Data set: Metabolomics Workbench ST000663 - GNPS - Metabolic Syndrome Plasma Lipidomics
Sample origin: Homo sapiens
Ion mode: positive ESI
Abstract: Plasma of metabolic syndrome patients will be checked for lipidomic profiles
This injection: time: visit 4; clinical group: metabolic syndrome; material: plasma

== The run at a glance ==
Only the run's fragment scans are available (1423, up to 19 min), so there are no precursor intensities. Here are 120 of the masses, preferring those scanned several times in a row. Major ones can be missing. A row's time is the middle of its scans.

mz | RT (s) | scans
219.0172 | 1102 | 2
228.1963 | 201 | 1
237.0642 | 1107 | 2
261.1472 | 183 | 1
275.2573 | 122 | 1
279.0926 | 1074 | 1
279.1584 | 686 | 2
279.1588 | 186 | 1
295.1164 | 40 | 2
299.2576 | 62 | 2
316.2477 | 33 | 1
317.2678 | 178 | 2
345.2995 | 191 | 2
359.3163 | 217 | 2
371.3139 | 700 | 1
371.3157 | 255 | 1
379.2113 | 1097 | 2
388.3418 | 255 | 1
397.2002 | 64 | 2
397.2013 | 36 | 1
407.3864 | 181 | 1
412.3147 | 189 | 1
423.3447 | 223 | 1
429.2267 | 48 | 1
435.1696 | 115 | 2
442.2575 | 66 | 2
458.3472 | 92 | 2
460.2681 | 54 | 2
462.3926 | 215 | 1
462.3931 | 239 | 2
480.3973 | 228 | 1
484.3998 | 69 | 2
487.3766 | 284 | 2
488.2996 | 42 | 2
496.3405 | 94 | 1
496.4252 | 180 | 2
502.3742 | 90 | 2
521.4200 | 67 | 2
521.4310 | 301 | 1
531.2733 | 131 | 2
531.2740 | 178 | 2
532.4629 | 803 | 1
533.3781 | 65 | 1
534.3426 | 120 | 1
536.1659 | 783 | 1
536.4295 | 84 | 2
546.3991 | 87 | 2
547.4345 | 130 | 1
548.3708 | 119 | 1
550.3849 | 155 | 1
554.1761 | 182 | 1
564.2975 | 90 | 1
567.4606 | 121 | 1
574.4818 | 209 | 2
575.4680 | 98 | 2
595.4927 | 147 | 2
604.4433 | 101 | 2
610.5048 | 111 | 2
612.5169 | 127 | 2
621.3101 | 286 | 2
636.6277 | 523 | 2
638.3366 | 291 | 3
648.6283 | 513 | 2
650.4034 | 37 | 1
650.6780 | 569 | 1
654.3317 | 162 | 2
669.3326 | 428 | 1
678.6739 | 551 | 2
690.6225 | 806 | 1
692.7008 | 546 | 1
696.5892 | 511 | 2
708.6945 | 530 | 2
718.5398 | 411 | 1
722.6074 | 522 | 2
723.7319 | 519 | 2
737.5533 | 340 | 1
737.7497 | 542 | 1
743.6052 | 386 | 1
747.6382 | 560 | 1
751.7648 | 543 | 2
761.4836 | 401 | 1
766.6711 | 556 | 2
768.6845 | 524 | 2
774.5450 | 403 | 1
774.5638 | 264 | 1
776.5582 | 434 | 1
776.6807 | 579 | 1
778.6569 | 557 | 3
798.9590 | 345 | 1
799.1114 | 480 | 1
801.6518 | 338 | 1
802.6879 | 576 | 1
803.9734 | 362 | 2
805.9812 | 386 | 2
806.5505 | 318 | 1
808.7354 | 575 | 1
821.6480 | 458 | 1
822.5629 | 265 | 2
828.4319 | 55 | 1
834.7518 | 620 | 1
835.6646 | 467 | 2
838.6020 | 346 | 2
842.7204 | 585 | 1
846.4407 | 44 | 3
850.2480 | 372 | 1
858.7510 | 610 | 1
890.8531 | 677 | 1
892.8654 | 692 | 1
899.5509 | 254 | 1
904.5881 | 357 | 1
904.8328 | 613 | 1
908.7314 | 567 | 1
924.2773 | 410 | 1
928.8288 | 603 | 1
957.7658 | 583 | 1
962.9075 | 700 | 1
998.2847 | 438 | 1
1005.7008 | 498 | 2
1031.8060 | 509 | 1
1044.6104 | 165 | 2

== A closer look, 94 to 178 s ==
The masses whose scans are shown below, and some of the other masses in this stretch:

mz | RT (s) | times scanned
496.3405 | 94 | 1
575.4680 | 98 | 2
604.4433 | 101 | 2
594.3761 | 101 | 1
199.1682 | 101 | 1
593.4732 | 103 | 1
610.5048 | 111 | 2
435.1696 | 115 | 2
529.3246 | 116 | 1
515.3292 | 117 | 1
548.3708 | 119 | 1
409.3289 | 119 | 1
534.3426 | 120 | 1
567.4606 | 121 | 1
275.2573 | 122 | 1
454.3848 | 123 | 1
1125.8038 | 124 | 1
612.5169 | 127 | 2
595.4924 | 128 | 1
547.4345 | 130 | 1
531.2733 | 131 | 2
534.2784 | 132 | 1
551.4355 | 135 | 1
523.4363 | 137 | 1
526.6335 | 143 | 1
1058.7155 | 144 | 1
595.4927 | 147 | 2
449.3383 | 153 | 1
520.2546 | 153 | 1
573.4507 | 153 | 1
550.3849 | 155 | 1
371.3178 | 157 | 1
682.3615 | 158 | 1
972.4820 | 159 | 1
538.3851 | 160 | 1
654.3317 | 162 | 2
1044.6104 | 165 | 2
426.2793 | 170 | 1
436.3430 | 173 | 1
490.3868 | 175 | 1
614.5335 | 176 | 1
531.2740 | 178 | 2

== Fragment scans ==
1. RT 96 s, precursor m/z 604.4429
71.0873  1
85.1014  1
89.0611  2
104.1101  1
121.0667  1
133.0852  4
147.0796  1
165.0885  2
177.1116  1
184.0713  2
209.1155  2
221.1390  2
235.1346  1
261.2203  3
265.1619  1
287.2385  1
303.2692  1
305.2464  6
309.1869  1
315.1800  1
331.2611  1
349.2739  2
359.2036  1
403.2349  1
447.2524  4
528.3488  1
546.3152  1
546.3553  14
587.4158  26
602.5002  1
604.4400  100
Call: Best ion formula, uncertain: C32H62NO9+. (p = 0.59).
Possible structures for C32H58O9 [M+NH4]+ (probability): CCCCCCCCCCc1ccc(OCCOCCOCCOCCOCCOCCOCCOCCO)cc1 (in silico): 0.17; something else: 0.83
Peak assignments: m/z 261.2203 C18H29O+; m/z 305.2464 C20H33O2+; m/z 587.4158 C32H59O9+ loss of NH3; m/z 604.4400 precursor

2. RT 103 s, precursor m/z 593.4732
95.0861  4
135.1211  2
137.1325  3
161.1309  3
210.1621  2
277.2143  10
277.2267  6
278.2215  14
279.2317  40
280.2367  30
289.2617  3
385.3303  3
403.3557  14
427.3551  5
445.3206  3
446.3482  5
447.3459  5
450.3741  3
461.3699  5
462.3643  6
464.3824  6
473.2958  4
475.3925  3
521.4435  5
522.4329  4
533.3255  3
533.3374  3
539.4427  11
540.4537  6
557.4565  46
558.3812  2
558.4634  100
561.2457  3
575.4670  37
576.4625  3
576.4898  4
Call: Composition C36H65O6+; not identified further. (p = 0.97).
Peak assignments: m/z 95.0861 C7H11+; m/z 279.2317 C18H31O2+; m/z 403.3557 C27H47O2+ loss of C9H18O4; m/z 447.3459 C28H47O4+ loss of C8H18O2; m/z 539.4427 C36H59O3+ loss of 3 H2O; m/z 557.4565 C36H61O4+ loss of 2 H2O; m/z 558.4634 C36H62O4+•; m/z 575.4670 C36H63O5+ loss of H2O

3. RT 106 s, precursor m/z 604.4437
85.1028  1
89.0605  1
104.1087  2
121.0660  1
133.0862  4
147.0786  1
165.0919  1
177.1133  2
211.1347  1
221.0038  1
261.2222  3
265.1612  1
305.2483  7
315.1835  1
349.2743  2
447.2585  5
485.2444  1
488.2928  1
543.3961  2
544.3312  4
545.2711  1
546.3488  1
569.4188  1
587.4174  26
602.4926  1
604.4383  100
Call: C32H62NO9+; most likely C32H58O9 as [M+NH4]+. No structure assigned. (p = 0.95).
Possible structures for C32H58O9 [M+NH4]+ (probability): CCCCCCCCCCc1ccc(OCCOCCOCCOCCOCCOCCOCCOCCO)cc1 (in silico): 0.13; something else: 0.87
Peak assignments: m/z 165.0919 C10H13O2+; m/z 261.2222 C18H29O+; m/z 305.2483 C20H33O2+; m/z 447.2585 C22H39O9+ loss of C10H23N; m/z 587.4174 C32H59O9+ loss of NH3; m/z 604.4383 precursor

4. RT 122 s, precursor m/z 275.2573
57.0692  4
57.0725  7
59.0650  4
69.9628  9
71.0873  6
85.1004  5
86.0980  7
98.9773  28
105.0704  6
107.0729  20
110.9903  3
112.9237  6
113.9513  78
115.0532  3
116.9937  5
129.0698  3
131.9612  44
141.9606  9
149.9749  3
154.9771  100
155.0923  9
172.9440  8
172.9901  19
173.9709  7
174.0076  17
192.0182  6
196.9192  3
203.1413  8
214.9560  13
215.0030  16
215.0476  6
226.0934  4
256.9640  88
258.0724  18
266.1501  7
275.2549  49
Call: By mass alone: 85.1004 C6H13+.

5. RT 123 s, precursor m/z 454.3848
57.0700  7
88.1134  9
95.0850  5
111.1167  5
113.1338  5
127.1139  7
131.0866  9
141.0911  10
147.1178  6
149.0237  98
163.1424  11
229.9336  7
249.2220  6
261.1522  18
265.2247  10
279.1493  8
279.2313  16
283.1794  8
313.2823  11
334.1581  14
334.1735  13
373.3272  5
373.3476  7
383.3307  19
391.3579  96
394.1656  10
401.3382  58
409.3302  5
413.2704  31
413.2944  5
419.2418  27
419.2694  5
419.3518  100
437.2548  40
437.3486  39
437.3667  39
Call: By mass alone: 147.1178 C11H15+, 131.0866 C10H11+, 111.1167 C8H15+, 57.0700 C4H9+.

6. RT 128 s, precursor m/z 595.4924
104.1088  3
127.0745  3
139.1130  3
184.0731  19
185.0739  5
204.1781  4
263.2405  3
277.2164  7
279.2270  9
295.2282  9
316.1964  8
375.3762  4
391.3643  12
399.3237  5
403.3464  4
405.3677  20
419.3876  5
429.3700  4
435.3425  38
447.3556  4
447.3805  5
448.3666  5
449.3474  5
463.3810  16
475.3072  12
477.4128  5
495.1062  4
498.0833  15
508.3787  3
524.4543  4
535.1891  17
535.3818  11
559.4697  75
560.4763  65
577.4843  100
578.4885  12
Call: Best ion formula, uncertain: C36H67O6+. This scan alone may not settle the call. (p = 0.86).
Peak assignments: m/z 277.2164 C18H29O2+; m/z 295.2282 C18H31O3+; m/z 419.3876 C28H51O2+ loss of C8H16O4; m/z 463.3810 C29H51O4+ loss of C7H16O2; m/z 559.4697 C36H63O4+ loss of 2 H2O; m/z 577.4843 C36H65O5+ loss of H2O

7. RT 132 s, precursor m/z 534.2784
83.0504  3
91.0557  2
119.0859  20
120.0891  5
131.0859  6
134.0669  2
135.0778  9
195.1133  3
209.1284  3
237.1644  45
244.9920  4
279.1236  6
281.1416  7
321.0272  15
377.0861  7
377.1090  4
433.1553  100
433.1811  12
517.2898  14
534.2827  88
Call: By mass alone: 131.0859 C10H11+, 119.0859 C9H11+.

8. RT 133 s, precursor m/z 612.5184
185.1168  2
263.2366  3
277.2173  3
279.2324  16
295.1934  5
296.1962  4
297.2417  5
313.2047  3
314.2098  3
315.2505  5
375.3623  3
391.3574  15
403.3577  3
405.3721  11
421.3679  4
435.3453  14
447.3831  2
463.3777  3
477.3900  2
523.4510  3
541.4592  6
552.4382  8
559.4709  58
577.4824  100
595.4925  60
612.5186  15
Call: C36H70NO6+; most likely C36H66O6 as [M+NH4]+. No structure assigned. (p = 0.86).
Peak assignments: m/z 279.2324 C18H31O2+; m/z 297.2417 C18H33O3+; m/z 391.3574 C26H47O2+; m/z 405.3721 C27H49O2+; m/z 541.4592 C36H61O3+; m/z 559.4709 C36H63O4+ loss of 2 H2O + NH3; m/z 577.4824 C36H65O5+ loss of H2O + NH3; m/z 595.4925 C36H67O6+ loss of NH3; m/z 612.5186 precursor

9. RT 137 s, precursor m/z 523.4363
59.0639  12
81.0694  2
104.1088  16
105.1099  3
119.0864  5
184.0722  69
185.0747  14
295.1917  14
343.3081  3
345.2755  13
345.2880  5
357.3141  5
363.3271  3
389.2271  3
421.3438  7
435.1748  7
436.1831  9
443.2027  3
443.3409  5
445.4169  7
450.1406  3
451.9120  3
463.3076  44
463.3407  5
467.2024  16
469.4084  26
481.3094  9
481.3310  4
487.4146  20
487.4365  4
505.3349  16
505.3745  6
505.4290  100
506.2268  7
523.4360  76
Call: Precursor loses H2O to 505.4290, 2 H2O to 487.4146, 3 H2O to 469.4084.

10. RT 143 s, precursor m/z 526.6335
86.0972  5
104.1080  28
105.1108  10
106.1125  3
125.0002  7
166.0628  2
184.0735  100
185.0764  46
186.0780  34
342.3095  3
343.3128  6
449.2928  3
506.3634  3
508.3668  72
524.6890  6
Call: By mass alone: 104.1080 C5H14NO+, 86.0972 C5H12N+. Commonly read as 104.1080 (choline), though other structures fit.

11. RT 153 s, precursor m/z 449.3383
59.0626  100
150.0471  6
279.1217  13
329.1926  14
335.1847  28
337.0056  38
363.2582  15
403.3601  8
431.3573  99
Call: Best ion formula, uncertain: C29H46NaO2+. Another ion of the same compound would help confirm this.

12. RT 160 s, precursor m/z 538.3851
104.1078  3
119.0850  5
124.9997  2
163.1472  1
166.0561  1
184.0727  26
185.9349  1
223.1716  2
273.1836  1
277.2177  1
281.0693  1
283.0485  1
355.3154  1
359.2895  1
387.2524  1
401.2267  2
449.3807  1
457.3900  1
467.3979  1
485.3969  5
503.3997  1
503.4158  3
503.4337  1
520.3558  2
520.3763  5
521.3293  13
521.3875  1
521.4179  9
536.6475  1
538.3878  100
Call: lysophosphatidylcholine; LPC 19:0; C27H56NO7P; [M+H]+.
Peak assignments: m/z 104.1078 C5H14NO+; m/z 119.0850 C9H11+; m/z 124.9997 C2H6O4P+; m/z 184.0727 C5H15NO4P+; m/z 387.2524 C17H40O7P+ loss of C10H17N; m/z 520.3763 C27H55NO6P+ loss of H2O; m/z 538.3878 precursor

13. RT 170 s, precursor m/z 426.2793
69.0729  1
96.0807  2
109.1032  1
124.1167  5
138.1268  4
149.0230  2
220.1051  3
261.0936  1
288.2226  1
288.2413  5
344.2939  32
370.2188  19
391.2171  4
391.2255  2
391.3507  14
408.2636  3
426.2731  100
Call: Precursor loses C4H8 to 370.2188. By mass alone: 96.0807 C6H10N+.

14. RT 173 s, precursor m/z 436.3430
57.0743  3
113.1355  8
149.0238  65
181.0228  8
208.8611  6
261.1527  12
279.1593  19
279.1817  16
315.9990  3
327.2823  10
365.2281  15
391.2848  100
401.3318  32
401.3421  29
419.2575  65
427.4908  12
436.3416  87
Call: Composition C26H46NO4+; not identified further. (p = 0.94). Likely class: Benzene and substituted derivatives. This scan alone may not settle the call.
Peak assignments: m/z 149.0238 C8H5O3+; m/z 279.1593 C16H23O4+ loss of C10H23N; m/z 279.1817 C16H25NO3+•; m/z 391.2848 C24H39O4+ loss of C2H7N; m/z 401.3318 C26H43NO2+•; m/z 436.3416 precursor

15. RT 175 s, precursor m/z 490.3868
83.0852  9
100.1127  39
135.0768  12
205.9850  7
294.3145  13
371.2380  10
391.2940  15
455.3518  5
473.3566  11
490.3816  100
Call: Precursor loses H2O + NH3 to 455.3518. By mass alone: 100.1127 C6H14N+, 83.0852 C6H11+.

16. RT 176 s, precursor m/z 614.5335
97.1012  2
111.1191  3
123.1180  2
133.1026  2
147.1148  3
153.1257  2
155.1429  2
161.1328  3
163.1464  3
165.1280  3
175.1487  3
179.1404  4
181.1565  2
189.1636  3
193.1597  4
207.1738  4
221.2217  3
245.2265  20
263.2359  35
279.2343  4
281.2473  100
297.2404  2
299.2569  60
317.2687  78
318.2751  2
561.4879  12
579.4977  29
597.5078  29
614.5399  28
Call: Composition C36H72NO6+; not identified further. (p = 0.95).
Peak assignments: m/z 245.2265 C18H29+; m/z 263.2359 C18H31O+; m/z 281.2473 C18H33O2+; m/z 299.2569 C18H35O3+; m/z 317.2687 C18H37O4+; m/z 561.4879 C36H65O4+ loss of 2 H2O + NH3; m/z 579.4977 C36H67O5+ loss of H2O + NH3; m/z 597.5078 C36H69O6+ loss of NH3; m/z 614.5399 precursor

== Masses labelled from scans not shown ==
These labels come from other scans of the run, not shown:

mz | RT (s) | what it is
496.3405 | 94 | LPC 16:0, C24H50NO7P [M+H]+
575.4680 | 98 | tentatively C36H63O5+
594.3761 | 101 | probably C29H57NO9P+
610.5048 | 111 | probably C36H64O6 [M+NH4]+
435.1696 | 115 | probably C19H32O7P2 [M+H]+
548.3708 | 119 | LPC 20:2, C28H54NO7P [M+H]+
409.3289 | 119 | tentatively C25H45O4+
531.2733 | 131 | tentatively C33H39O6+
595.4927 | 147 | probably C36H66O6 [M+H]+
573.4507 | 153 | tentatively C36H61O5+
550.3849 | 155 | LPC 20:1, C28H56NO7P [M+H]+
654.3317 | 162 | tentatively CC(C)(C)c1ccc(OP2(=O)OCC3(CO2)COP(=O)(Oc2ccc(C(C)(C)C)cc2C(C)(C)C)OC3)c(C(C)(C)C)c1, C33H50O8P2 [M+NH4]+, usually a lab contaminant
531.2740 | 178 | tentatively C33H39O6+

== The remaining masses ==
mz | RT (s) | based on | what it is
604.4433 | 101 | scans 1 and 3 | probably C32H58O9 [M+NH4]+, in a PEG-type series, so probably a contaminant
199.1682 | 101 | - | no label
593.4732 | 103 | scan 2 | C36H65O6+
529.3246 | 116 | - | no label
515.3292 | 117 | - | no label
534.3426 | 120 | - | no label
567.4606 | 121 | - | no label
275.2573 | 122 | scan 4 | no label
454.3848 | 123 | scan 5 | no label
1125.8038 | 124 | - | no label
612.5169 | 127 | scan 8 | probably C36H66O6 [M+NH4]+
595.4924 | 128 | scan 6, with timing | probably [M+H]+ of the molecule that gives 612.5169 (C36H66O6)
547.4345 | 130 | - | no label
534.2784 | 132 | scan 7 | no label
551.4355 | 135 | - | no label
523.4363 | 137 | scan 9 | no label
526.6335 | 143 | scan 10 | no label
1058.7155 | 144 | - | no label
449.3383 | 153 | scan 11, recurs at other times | tentatively C29H46NaO2+ (perhaps background, or a peak's tail)
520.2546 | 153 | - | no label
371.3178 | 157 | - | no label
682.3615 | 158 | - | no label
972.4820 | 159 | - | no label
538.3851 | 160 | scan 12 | LPC 19:0, C27H56NO7P [M+H]+
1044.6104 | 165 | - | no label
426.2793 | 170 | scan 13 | no label
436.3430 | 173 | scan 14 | probably C26H46NO4+
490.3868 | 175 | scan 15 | no label
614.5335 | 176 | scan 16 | C36H72NO6+

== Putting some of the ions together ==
- At 127 s, 2 masses probably come from one molecule, C36H66O6: 612.5169 [M+NH4]+ and 595.4924 [M+H]+.